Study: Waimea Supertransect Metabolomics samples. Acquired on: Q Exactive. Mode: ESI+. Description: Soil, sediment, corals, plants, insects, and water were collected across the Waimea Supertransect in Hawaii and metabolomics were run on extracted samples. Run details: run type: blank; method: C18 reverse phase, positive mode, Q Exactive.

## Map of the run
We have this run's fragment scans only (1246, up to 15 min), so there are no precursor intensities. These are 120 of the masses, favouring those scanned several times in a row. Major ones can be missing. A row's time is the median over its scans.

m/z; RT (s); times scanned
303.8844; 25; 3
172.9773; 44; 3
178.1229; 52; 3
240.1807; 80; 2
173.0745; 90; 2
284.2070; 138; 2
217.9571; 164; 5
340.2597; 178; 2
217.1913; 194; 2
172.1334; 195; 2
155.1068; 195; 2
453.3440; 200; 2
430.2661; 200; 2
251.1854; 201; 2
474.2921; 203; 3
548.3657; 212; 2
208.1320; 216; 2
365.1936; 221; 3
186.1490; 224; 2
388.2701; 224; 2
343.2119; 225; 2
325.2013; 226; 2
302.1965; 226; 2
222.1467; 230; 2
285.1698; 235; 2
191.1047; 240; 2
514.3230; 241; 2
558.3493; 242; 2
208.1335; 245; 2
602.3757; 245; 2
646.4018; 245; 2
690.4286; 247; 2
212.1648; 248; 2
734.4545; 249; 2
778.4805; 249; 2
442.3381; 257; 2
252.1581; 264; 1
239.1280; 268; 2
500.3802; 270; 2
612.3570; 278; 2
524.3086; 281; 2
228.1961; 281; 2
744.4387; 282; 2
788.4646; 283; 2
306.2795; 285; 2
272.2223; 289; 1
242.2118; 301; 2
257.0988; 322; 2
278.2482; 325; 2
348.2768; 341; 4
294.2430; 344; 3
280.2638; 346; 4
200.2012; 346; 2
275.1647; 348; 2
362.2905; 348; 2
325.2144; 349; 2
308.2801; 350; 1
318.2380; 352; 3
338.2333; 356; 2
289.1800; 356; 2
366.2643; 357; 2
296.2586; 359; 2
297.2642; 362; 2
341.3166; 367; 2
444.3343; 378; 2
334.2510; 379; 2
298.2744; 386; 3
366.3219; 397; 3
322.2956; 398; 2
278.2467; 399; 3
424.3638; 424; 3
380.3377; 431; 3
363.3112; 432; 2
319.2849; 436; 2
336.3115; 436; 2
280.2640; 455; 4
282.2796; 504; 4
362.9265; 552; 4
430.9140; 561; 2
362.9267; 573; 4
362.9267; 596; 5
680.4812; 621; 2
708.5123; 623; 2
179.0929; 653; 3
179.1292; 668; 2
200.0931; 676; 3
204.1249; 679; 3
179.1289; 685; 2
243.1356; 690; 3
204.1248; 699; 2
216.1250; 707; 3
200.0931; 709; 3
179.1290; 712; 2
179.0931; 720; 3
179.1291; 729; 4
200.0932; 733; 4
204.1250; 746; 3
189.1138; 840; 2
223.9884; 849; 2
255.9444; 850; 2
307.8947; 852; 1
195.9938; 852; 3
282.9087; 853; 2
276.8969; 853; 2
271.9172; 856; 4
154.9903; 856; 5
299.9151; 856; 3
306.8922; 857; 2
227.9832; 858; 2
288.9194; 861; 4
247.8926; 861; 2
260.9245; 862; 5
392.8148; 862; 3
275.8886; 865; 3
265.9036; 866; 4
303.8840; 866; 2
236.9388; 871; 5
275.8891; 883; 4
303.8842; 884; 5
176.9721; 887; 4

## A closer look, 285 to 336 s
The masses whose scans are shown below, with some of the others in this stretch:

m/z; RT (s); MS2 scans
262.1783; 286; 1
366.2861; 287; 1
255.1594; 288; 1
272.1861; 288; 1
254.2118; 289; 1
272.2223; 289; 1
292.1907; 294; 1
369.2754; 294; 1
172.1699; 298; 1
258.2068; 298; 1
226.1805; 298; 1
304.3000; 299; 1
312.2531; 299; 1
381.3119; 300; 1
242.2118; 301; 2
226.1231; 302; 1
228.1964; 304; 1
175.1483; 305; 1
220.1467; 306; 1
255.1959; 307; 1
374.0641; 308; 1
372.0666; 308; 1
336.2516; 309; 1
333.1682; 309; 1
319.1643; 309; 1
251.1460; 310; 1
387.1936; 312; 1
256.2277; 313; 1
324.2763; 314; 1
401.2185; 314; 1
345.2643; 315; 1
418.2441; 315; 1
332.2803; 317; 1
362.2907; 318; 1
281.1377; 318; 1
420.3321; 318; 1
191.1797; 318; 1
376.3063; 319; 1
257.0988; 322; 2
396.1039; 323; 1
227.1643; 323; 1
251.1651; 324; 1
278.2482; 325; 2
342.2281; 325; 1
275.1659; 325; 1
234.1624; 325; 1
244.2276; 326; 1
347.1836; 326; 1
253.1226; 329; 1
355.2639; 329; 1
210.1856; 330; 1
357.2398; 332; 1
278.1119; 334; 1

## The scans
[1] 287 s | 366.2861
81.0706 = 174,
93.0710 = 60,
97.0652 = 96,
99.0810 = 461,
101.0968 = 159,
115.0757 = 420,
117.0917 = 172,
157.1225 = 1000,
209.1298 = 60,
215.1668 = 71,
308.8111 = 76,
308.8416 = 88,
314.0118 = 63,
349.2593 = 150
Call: Likely formula C18H36O6 ([M+NH4]+, ion C18H40NO6+). Estimated probability 0.95.
Possible structures for C18H36O6 [M+NH4]+ (probability):
C=CCOCC(C)OCC(C)OCC(C)OCC(C)OCC(C)O 17%
CC1COC(C)COC(C)COC(C)COC(C)COC(C)CO1 11%
1,5,9,13,17,21-hexaoxacyclotetracosane, C1COCCCOCCCOCCCOCCCOCCCOC1 7%
C=CCOC(C)COC(C)COC(C)COC(C)COC(C)CO 4%
none of these 61%
Fragment ions:
349.2593 = C18H37O6+ (NH3 lost)
157.1225 = C9H17O2+
117.0917 = C6H13O2+
115.0757 = C6H11O2+
101.0968 = C6H13O+
99.0810 = C6H11O+
97.0652 = C6H9O+
93.0710 = C7H9+
81.0706 = C6H9+

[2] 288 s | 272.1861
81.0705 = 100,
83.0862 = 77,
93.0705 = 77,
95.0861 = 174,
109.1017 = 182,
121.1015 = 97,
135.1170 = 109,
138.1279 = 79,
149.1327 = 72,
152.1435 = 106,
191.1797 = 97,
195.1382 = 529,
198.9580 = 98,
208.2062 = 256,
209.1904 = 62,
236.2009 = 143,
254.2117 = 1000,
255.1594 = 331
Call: Likely formula C14H22O4 ([M+NH4]+, ion C14H26NO4+). Estimated probability 0.85.
Fragment ions:
255.1594 = C14H23O4+ (NH3 lost)
195.1382 = C12H19O2+ (C2H7NO2 lost)
152.1435 = C10H18N+ (C4H8O4 lost)
149.1327 = C11H17+ (C3H9NO4 lost)
135.1170 = C10H15+ (C4H11NO4 lost)
121.1015 = C9H13+ (C5H13NO4 lost)
109.1017 = C8H13+ (C6H13NO4 lost)
95.0861 = C7H11+ (C7H15NO4 lost)
93.0705 = C7H9+ (C7H17NO4 lost)
83.0862 = C6H11+ (C8H15NO4 lost)
81.0705 = C6H9+ (C8H17NO4 lost)

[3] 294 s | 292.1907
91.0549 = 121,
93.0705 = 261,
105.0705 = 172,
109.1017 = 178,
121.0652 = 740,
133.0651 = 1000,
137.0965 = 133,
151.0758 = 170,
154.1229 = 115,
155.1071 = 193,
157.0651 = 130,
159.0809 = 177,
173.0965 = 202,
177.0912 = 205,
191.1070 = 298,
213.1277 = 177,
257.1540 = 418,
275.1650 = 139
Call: Ion formula C17H26NO3+; adduct and structure open. Estimated probability 0.98.
Fragment ions:
275.1650 = C17H23O3+ (NH3 lost)
257.1540 = C17H21O2+ (H2O + NH3 lost)
213.1277 = C15H17O+
191.1070 = C12H15O2+ (C5H11NO lost)
177.0912 = C11H13O2+ (C6H13NO lost)
173.0965 = C12H13O+ (C5H13NO2 lost)
159.0809 = C11H11O+ (C6H15NO2 lost)
157.0651 = C11H9O+
155.1071 = C9H15O2+ (C8H11NO lost)
154.1229 = C9H16NO+ (C8H10O2 lost)
151.0758 = C9H11O2+ (C8H15NO lost)
137.0965 = C9H13O+ (C8H13NO2 lost)
133.0651 = C9H9O+ (C8H17NO2 lost)
121.0652 = C8H9O+ (C9H17NO2 lost)
109.1017 = C8H13+ (C9H13NO3 lost)
105.0705 = C8H9+ (C9H17NO3 lost)
93.0705 = C7H9+ (C10H17NO3 lost)
91.0549 = C7H7+

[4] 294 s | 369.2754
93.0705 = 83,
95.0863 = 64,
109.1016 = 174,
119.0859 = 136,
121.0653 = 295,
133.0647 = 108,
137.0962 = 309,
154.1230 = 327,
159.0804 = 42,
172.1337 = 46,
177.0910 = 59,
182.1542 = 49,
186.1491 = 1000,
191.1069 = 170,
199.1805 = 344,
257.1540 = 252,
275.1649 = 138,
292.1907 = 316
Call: Likely formula C20H36N2O4 ([M+H]+, ion C20H37N2O4+). Estimated probability 0.73.
Possible structures for C20H36N2O4 [M+H]+ (probability):
NCC1(CC(=O)OCCOC(=O)CC2(CN)CCCCC2)CCCCC1 38%
none of these 62%
Fragment ions:
199.1805 = C11H23N2O+ (C9H14O3 lost)
191.1069 = C12H15O2+
186.1491 = C10H20NO2+ (C10H17NO2 lost)
182.1542 = C11H20NO+ (C9H17NO3 lost)
177.0910 = C11H13O2+
172.1337 = C9H18NO2+ (C11H19NO2 lost)
159.0804 = C11H11O+
154.1230 = C9H16NO+
137.0962 = C9H13O+
133.0647 = C9H9O+
121.0653 = C8H9O+
119.0859 = C9H11+
109.1016 = C8H13+
95.0863 = C7H11+
93.0705 = C7H9+

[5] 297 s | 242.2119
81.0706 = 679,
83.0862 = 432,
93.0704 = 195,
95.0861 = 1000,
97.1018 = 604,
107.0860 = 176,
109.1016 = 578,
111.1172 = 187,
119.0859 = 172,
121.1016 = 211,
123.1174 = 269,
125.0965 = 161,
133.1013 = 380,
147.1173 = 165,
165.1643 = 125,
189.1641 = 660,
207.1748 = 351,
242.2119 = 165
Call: Ion formula C14H28NO2+; adduct and structure open. Estimated probability 1.00.
Fragment ions:
242.2119 = precursor
207.1748 = C14H23O+ (H2O + NH3 lost)
189.1641 = C14H21+ (2 H2O + NH3 lost)
165.1643 = C12H21+ (C2H7NO2 lost)
147.1173 = C11H15+
133.1013 = C10H13+
125.0965 = C8H13O+ (C6H15NO lost)
123.1174 = C9H15+ (C5H13NO2 lost)
121.1016 = C9H13+
119.0859 = C9H11+
111.1172 = C8H15+ (C6H13NO2 lost)
109.1016 = C8H13+ (C6H15NO2 lost)
107.0860 = C8H11+
97.1018 = C7H13+ (C7H15NO2 lost)
95.0861 = C7H11+ (C7H17NO2 lost)
93.0704 = C7H9+
83.0862 = C6H11+ (C8H17NO2 lost)
81.0706 = C6H9+ (C8H19NO2 lost)

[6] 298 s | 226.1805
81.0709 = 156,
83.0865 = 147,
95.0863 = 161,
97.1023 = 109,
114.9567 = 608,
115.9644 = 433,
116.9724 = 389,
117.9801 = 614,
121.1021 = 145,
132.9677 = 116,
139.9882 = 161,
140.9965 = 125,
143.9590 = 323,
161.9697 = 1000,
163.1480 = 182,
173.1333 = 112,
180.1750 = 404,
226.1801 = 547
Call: Ion formula C13H24NO2+; adduct and structure open. A better scan would help confirm this. Much of the strong signal is not assigned to this ion.

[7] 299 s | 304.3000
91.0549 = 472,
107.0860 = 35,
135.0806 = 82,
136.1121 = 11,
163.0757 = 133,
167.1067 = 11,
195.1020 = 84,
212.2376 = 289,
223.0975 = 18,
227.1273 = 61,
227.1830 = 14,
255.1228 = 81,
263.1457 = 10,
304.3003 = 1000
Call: Ion formula C21H38N+; adduct and structure open. Estimated probability 0.98. Class: Benzene and substituted derivatives. A better scan would help confirm this.
Fragment ions:
304.3003 = precursor
212.2376 = C14H30N+ (C7H8 lost)
107.0860 = C8H11+ (C13H27N lost)
91.0549 = C7H7+

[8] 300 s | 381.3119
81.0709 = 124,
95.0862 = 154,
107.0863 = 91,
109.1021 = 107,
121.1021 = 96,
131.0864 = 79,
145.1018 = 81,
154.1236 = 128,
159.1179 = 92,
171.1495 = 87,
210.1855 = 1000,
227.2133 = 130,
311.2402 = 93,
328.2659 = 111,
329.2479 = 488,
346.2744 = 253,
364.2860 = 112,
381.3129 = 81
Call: Best ion formula, uncertain: C22H41N2O3+. A better scan would help confirm this. Estimated probability 0.77.
Fragment ions:
381.3129 = precursor
364.2860 = C22H38NO3+ (NH3 lost)
346.2744 = C22H36NO2+ (H2O + NH3 lost)
328.2659 = C22H34NO+ (2 H2O + NH3 lost)
227.2133 = C13H27N2O+ (C9H14O2 lost)
210.1855 = C13H24NO+ (C9H17NO2 lost)
171.1495 = C9H19N2O+
159.1179 = C12H15+
154.1236 = C9H16NO+
145.1018 = C11H13+
131.0864 = C10H11+
121.1021 = C9H13+
109.1021 = C8H13+
107.0863 = C8H11+
95.0862 = C7H11+
81.0709 = C6H9+

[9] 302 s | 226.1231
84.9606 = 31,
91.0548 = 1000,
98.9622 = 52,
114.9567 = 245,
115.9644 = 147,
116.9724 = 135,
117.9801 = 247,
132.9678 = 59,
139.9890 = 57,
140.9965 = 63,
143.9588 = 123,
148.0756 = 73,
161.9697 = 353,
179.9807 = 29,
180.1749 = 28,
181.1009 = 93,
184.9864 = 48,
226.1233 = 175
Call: Ion formula C15H16NO+; adduct and structure open. Much of the strong signal is not assigned to this ion.

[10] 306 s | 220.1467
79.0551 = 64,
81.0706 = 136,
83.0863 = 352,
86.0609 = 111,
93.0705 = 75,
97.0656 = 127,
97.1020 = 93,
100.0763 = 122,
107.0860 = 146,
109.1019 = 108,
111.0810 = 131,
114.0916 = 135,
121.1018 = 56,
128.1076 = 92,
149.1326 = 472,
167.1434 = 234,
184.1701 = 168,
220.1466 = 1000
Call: Best ion formula, uncertain: C11H23ClNO+. Estimated probability 0.78.
Fragment ions:
220.1466 = precursor
184.1701 = C11H22NO+ (HCl lost)
128.1076 = C7H14NO+ (C4H9Cl lost)
114.0916 = C6H12NO+ (C5H11Cl lost)
111.0810 = C7H11O+
109.1019 = C8H13+
107.0860 = C8H11+
100.0763 = C5H10NO+ (C6H13Cl lost)
97.1020 = C7H13+ (C4H10ClNO lost)
97.0656 = C6H9O+
93.0705 = C7H9+
86.0609 = C4H8NO+ (C7H15Cl lost)
83.0863 = C6H11+ (C5H12ClNO lost)
81.0706 = C6H9+
79.0551 = C6H7+

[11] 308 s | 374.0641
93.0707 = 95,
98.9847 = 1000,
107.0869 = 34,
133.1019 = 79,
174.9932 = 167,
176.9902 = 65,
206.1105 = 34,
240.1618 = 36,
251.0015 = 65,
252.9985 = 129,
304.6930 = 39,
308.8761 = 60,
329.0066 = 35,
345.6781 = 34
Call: Ion C14H17NO9P+; neutral C14H16NO9P, RDBE 8; structure open.
Fragment ions:
133.1019 = C10H13+
98.9847 = H4O4P+
93.0707 = C7H9+

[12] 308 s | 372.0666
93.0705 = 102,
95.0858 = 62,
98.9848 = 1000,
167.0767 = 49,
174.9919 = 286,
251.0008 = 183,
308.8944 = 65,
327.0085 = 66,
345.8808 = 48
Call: Fragments with one fitting formula: 95.0858 C7H11+, 93.0705 C7H9+. No confident formula. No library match.

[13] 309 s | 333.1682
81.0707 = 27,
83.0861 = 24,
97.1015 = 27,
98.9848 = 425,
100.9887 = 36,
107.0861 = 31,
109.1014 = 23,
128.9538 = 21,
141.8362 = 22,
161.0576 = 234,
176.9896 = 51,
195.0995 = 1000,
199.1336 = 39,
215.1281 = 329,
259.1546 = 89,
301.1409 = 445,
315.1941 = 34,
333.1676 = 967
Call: Likely formula C17H26O5 ([M+Na]+, ion C17H26NaO5+). Estimated probability 0.88.
Fragment ions:
333.1676 = precursor
259.1546 = C13H23O5+ (C4H3Na lost)
215.1281 = C11H19O4+ (C6H7NaO lost)
195.0995 = C9H16NaO3+ (C8H10O2 lost)
161.0576 = C8H10NaO2+ (C9H16O3 lost)

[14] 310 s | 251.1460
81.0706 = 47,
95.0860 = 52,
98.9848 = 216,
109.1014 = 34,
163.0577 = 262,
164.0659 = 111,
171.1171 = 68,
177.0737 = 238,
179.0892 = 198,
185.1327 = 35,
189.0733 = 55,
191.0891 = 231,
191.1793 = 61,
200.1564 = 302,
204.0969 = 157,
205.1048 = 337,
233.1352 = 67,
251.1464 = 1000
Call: Best ion formula, uncertain: C15H23OS+. A better scan would help confirm this. Estimated probability 0.82.
Fragment ions:
251.1464 = precursor
205.1048 = C13H17S+ (C2H6O lost)
204.0969 = C13H16S+•
200.1564 = C15H20+•
191.1793 = C14H23+ (COS lost)
191.0891 = C12H15S+ (C3H8O lost)
189.0733 = C12H13S+
185.1327 = C14H17+
179.0892 = C11H15S+ (C4H8O lost)
177.0737 = C11H13S+ (C4H10O lost)
171.1171 = C13H15+
164.0659 = C10H12S+•
163.0577 = C10H11S+ (C5H12O lost)
109.1014 = C8H13+ (C7H10OS lost)
95.0860 = C7H11+ (C8H12OS lost)
81.0706 = C6H9+ (C9H14OS lost)

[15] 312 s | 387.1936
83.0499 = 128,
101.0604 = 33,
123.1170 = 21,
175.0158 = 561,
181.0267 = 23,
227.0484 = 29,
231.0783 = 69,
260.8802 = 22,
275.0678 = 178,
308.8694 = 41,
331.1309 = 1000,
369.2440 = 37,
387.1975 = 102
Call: Best ion formula, uncertain: C21H27N2O5+. Estimated probability 0.75.
Fragment ions:
387.1975 = precursor
331.1309 = C17H19N2O5+ (C4H8 lost)
275.0678 = C13H11N2O5+ (C8H16 lost)
231.0783 = C12H11N2O3+ (C9H16O2 lost)
83.0499 = C5H7O+

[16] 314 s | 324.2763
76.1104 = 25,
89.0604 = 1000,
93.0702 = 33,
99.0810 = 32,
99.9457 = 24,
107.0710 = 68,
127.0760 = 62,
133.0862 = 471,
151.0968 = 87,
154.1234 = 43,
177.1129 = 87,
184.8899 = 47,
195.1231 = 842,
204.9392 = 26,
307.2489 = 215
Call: [M+NH4]+ of C16H34O5, probably CCCCCCCCOCCOCCOCCOCCO. Estimated probability 0.72. Class: Organooxygen compounds.
Possible structures for C16H34O5 [M+NH4]+ (probability):
CCCCCCCCOCCOCCOCCOCCO 72%
none of these 28%
Fragment ions:
307.2489 = C16H35O5+ (NH3 lost)
195.1231 = C8H19O5+ (piece *OCCOCCOCCOCCO)
177.1129 = C8H17O4+ (piece *CCOCCOCCOCCO)
154.1234 = C9H16NO+
151.0968 = C6H15O4+ (piece *OCCOCCOCCO)
133.0862 = C6H13O3+ (piece *CCOCCOCCO)
127.0760 = C7H11O2+
107.0710 = C4H11O3+ (piece *OCCOCCO)
89.0604 = C4H9O2+ (piece *CCOCCO)

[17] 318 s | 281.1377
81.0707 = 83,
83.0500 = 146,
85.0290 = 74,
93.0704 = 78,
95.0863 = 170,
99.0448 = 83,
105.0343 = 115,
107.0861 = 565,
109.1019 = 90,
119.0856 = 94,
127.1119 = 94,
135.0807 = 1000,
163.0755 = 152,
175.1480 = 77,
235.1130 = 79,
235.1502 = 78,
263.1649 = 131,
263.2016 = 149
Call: Best ion formula, uncertain: C15H21O5+. A better scan would help confirm this. Estimated probability 0.87.
Possible structures for C15H22O6 [M+H-H2O]+ (probability):
Cc1ccc(C2OC(CO)C(O)C(C(O)CO)O2)cc1C 8%
Cc1ccc(C2OCC(O)C(C(O)C(O)CO)O2)cc1C 4%
none of these 88%
Fragment ions:
175.1480 = C13H19+ (C2H2O5 lost)
163.0755 = C10H11O2+ (C5H10O3 lost)
135.0807 = C9H11O+ (C6H10O4 lost)
127.1119 = C8H15O+ (C7H6O4 lost)
119.0856 = C9H11+ (C6H10O5 lost)
109.1019 = C8H13+ (C7H8O5 lost)
107.0861 = C8H11+ (C7H10O5 lost)
105.0343 = C7H5O+ (C8H16O4 lost)
99.0448 = C5H7O2+ (C10H14O3 lost)
95.0863 = C7H11+ (C8H10O5 lost)
93.0704 = C7H9+ (C8H12O5 lost)
85.0290 = C4H5O2+ (C11H16O3 lost)
83.0500 = C5H7O+ (C10H14O4 lost)
81.0707 = C6H9+

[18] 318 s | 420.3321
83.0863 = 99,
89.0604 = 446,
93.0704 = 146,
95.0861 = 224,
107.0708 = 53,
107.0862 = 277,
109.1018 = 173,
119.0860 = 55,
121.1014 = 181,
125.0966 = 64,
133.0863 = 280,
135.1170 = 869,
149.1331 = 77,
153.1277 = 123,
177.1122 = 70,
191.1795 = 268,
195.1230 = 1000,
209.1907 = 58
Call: Likely formula C22H42O6 ([M+NH4]+, ion C22H46NO6+). Estimated probability 0.91.
Fragment ions:
209.1907 = C14H25O+
195.1230 = C8H19O5+
191.1795 = C14H23+
153.1277 = C10H17O+
149.1331 = C11H17+
135.1170 = C10H15+
125.0966 = C8H13O+
121.1014 = C9H13+
119.0860 = C9H11+
109.1018 = C8H13+
107.0862 = C8H11+
107.0708 = C4H11O3+
95.0861 = C7H11+
93.0704 = C7H9+
83.0863 = C6H11+

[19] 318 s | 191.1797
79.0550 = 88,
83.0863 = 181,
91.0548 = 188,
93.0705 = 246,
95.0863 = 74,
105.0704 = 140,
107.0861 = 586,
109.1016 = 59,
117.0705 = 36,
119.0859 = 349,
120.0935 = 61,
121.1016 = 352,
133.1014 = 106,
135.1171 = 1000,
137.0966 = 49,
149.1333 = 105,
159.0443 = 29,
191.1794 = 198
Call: Ion formula C14H23+; adduct and structure open. Possibly formed in the source. Estimated probability 1.00.
Fragment ions:
191.1794 = precursor
149.1333 = C11H17+ (C3H6 lost)
135.1171 = C10H15+ (C4H8 lost)
133.1014 = C10H13+ (C4H10 lost)
121.1016 = C9H13+ (C5H10 lost)
119.0859 = C9H11+ (C5H12 lost)
109.1016 = C8H13+ (C6H10 lost)
107.0861 = C8H11+ (C6H12 lost)
105.0704 = C8H9+ (C6H14 lost)
95.0863 = C7H11+ (C7H12 lost)
93.0705 = C7H9+ (C7H14 lost)
91.0548 = C7H7+ (C7H16 lost)
83.0863 = C6H11+ (C8H12 lost)
79.0550 = C6H7+ (C8H16 lost)

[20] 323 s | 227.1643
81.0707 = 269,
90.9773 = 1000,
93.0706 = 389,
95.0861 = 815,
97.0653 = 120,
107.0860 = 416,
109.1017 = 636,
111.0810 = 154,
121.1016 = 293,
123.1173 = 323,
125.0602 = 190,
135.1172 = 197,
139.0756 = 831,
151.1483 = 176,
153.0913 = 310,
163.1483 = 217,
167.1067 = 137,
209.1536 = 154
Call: Best ion formula, uncertain: C13H23O3+. Estimated probability 0.85.
Fragment ions:
209.1536 = C13H21O2+ (H2O lost)
167.1067 = C10H15O2+ (C3H8O lost)
163.1483 = C12H19+ (CH2O2 + H2O lost)
153.0913 = C9H13O2+ (C4H10O lost)
151.1483 = C11H19+ (C2H4O3 lost)
139.0756 = C8H11O2+ (C5H12O lost)
135.1172 = C10H15+ (C3H8O3 lost)
125.0602 = C7H9O2+ (C6H14O lost)
123.1173 = C9H15+ (C4H8O3 lost)
121.1016 = C9H13+ (C4H10O3 lost)
111.0810 = C7H11O+ (C6H12O2 lost)
109.1017 = C8H13+ (C5H10O3 lost)
107.0860 = C8H11+ (C5H12O3 lost)
97.0653 = C6H9O+ (C7H14O2 lost)
95.0861 = C7H11+ (C6H12O3 lost)
93.0706 = C7H9+ (C6H14O3 lost)
81.0707 = C6H9+ (C7H14O3 lost)

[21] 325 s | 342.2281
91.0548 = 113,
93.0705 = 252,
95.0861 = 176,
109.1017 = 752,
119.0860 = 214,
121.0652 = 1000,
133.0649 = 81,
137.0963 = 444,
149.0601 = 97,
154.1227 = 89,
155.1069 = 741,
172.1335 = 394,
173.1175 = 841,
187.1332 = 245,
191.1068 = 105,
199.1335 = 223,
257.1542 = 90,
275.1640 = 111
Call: Best ion formula, uncertain: C18H32NO5+. Estimated probability 0.61.
Fragment ions:
257.1542 = C17H21O2+
199.1335 = C11H19O3+ (C7H13NO2 lost)
187.1332 = C10H19O3+ (C8H13NO2 lost)
173.1175 = C9H17O3+ (C9H15NO2 lost)
172.1335 = C9H18NO2+ (C9H14O3 lost)
155.1069 = C9H15O2+ (C9H17NO3 lost)
154.1227 = C9H16NO+ (C9H16O4 lost)
149.0601 = C9H9O2+
137.0963 = C9H13O+
133.0649 = C9H9O+
121.0652 = C8H9O+
119.0860 = C9H11+
109.1017 = C8H13+
95.0861 = C7H11+
93.0705 = C7H9+
91.0548 = C7H7+

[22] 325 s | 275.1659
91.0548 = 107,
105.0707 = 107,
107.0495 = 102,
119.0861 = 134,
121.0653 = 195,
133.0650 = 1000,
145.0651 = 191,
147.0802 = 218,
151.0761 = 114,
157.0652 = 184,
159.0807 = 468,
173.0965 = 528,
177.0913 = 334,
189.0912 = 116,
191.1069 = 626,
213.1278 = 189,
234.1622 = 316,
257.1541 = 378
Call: Fragments with one fitting formula: 121.0653 C8H9O+, 119.0861 C9H11+, 107.0495 C7H7O+, 105.0707 C8H9+, 91.0548 C7H7+. No confident formula. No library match.

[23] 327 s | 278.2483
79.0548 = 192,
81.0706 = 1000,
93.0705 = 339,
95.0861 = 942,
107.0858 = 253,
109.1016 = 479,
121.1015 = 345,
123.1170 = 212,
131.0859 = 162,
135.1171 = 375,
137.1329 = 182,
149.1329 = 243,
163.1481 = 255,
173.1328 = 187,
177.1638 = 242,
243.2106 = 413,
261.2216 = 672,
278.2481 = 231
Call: Ion formula C18H32NO+; adduct and structure open. Estimated probability 0.96.
Fragment ions:
278.2481 = precursor
261.2216 = C18H29O+ (NH3 lost)
177.1638 = C13H21+ (C5H11NO lost)
163.1481 = C12H19+ (C6H13NO lost)
149.1329 = C11H17+ (C7H15NO lost)
137.1329 = C10H17+ (C8H15NO lost)
135.1171 = C10H15+ (C8H17NO lost)
131.0859 = C10H11+
123.1170 = C9H15+ (C9H17NO lost)
121.1015 = C9H13+ (C9H19NO lost)
109.1016 = C8H13+ (C10H19NO lost)
107.0858 = C8H11+ (C10H21NO lost)
95.0861 = C7H11+ (C11H21NO lost)
93.0705 = C7H9+ (C11H23NO lost)
81.0706 = C6H9+ (C12H23NO lost)
79.0548 = C6H7+ (C12H25NO lost)

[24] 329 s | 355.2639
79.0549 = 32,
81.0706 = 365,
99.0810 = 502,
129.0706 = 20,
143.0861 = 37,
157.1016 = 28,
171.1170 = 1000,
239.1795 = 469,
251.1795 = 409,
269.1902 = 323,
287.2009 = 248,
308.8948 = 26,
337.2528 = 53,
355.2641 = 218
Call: Ion formula C24H35O2+; adduct and structure open. Estimated probability 1.00.
Fragment ions:
355.2641 = precursor
337.2528 = C24H33O+ (H2O lost)
287.2009 = C19H27O2+ (C5H8 lost)
269.1902 = C19H25O+ (C5H10O lost)
239.1795 = C18H23+ (C6H12O2 lost)
171.1170 = C13H15+ (C11H20O2 lost)
99.0810 = C6H11O+
81.0706 = C6H9+

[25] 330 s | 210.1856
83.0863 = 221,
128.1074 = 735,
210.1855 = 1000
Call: Likely formula C13H23NO ([M+H]+, ion C13H24NO+). Estimated probability 0.97.
Possible structures for C13H23NO [M+H]+ (probability):
N,N-dicyclohexylformamide, O=CN(C1CCCCC1)C1CCCCC1 40%
N-cyclohexylcyclohexanecarboxamide, O=C(NC1CCCCC1)C1CCCCC1 7%
none of these 53%
Fragment ions:
210.1855 = precursor
128.1074 = C7H14NO+ (C6H10 lost)
83.0863 = C6H11+ (C7H13NO lost)

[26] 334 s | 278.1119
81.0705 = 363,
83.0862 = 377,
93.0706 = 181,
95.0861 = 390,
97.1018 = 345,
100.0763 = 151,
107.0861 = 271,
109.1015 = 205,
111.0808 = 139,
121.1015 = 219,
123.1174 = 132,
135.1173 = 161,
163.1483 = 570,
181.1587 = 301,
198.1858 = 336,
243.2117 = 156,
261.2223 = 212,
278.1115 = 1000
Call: Best ion formula, uncertain: C12H25BrNO+. Estimated probability 0.70.
Possible structures for C12H24BrNO [M+H]+ (probability):
12-bromododecanamide, NC(=O)CCCCCCCCCCCBr 37%
none of these 63%
Fragment ions:
278.1115 = precursor
198.1858 = C12H24NO+ (HBr lost)
135.1173 = C10H15+
123.1174 = C9H15+
121.1015 = C9H13+
111.0808 = C7H11O+
109.1015 = C8H13+
107.0861 = C8H11+
100.0763 = C5H10NO+ (C7H15Br lost)
97.1018 = C7H13+ (C5H12BrNO lost)
95.0861 = C7H11+
93.0706 = C7H9+
83.0862 = C6H11+ (C6H14BrNO lost)
81.0705 = C6H9+

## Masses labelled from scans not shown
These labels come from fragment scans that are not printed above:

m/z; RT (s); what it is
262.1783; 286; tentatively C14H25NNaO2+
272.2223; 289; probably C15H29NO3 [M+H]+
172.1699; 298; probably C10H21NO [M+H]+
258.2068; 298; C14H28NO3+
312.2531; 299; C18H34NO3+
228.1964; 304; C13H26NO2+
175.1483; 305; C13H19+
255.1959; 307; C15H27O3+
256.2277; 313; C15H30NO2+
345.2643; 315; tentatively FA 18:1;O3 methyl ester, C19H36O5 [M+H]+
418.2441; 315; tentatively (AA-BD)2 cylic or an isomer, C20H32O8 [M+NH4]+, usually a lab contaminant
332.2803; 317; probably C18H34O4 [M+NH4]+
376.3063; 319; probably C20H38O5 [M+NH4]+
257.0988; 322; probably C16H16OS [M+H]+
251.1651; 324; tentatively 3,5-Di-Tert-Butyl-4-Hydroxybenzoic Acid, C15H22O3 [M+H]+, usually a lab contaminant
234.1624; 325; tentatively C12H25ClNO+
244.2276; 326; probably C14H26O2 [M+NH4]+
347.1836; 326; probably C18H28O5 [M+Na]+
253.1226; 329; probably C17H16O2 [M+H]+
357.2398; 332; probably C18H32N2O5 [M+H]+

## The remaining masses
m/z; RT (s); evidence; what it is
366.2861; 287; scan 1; probably C18H36O6 [M+NH4]+
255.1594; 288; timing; probably [M+H]+ of the molecule that gives 272.1861 (C14H22O4)
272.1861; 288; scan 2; probably C14H22O4 [M+NH4]+
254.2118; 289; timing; probably [M+H-H2O]+ of the molecule that gives 272.2223 (C15H29NO3)
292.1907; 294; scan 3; C17H26NO3+
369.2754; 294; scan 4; probably C20H36N2O4 [M+H]+
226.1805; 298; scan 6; probably C13H24NO2+ (the spectrum may be mixed)
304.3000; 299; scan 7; probably C21H38N+
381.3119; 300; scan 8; tentatively C22H41N2O3+
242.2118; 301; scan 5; C14H28NO2+
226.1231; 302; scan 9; probably C15H16NO+ (the spectrum may be mixed)
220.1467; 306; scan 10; tentatively C11H23ClNO+
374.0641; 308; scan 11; C14H17NO9P+
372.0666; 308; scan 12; not assigned
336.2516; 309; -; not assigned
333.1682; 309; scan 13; probably C17H26O5 [M+Na]+
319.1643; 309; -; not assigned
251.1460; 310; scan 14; tentatively C15H23OS+
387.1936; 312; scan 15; tentatively C21H27N2O5+
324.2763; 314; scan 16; likely CCCCCCCCOCCOCCOCCOCCO, C16H34O5 [M+NH4]+, usually a lab contaminant
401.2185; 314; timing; probably [M+H]+ of the molecule that gives 418.2441 (tentatively (AA-BD)2 cylic or an isomer), usually a lab contaminant
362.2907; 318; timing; probably [M+NH4]+ of the molecule that gives 345.2643 (tentatively FA 18:1;O3 methyl ester)
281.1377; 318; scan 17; tentatively C15H21O5+
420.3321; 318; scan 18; probably C22H42O6 [M+NH4]+
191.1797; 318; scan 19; C14H23+
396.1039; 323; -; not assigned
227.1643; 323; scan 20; tentatively C13H23O3+
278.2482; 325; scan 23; C18H32NO+
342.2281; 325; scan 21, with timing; probably [M+NH4]+ of the molecule that gives 347.1836 (C18H28O5)
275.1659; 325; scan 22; not assigned
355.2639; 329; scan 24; C24H35O2+
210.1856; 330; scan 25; probably C13H23NO [M+H]+
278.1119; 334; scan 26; tentatively C12H25BrNO+

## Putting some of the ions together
- At 288 s, 2 masses probably come from one molecule, C14H22O4: 272.1861 [M+NH4]+ and 255.1594 [M+H]+.
- At 289 s, 2 masses probably come from one molecule, C15H29NO3: 272.2223 [M+H]+ and 254.2118 [M+H-H2O]+.
- At 315 s, 2 masses probably come from one molecule, tentatively FA 18:1;O3 methyl ester (C19H36O5): 345.2643 [M+H]+ and 362.2907 [M+NH4]+.
- At 315 s, 2 masses probably come from one molecule, tentatively (AA-BD)2 cylic or an isomer (C20H32O8), usually a lab contaminant: 418.2441 [M+NH4]+ and 401.2185 [M+H]+.
- At 326 s, 2 masses probably come from one molecule, C18H28O5: 347.1836 [M+Na]+ and 342.2281 [M+NH4]+.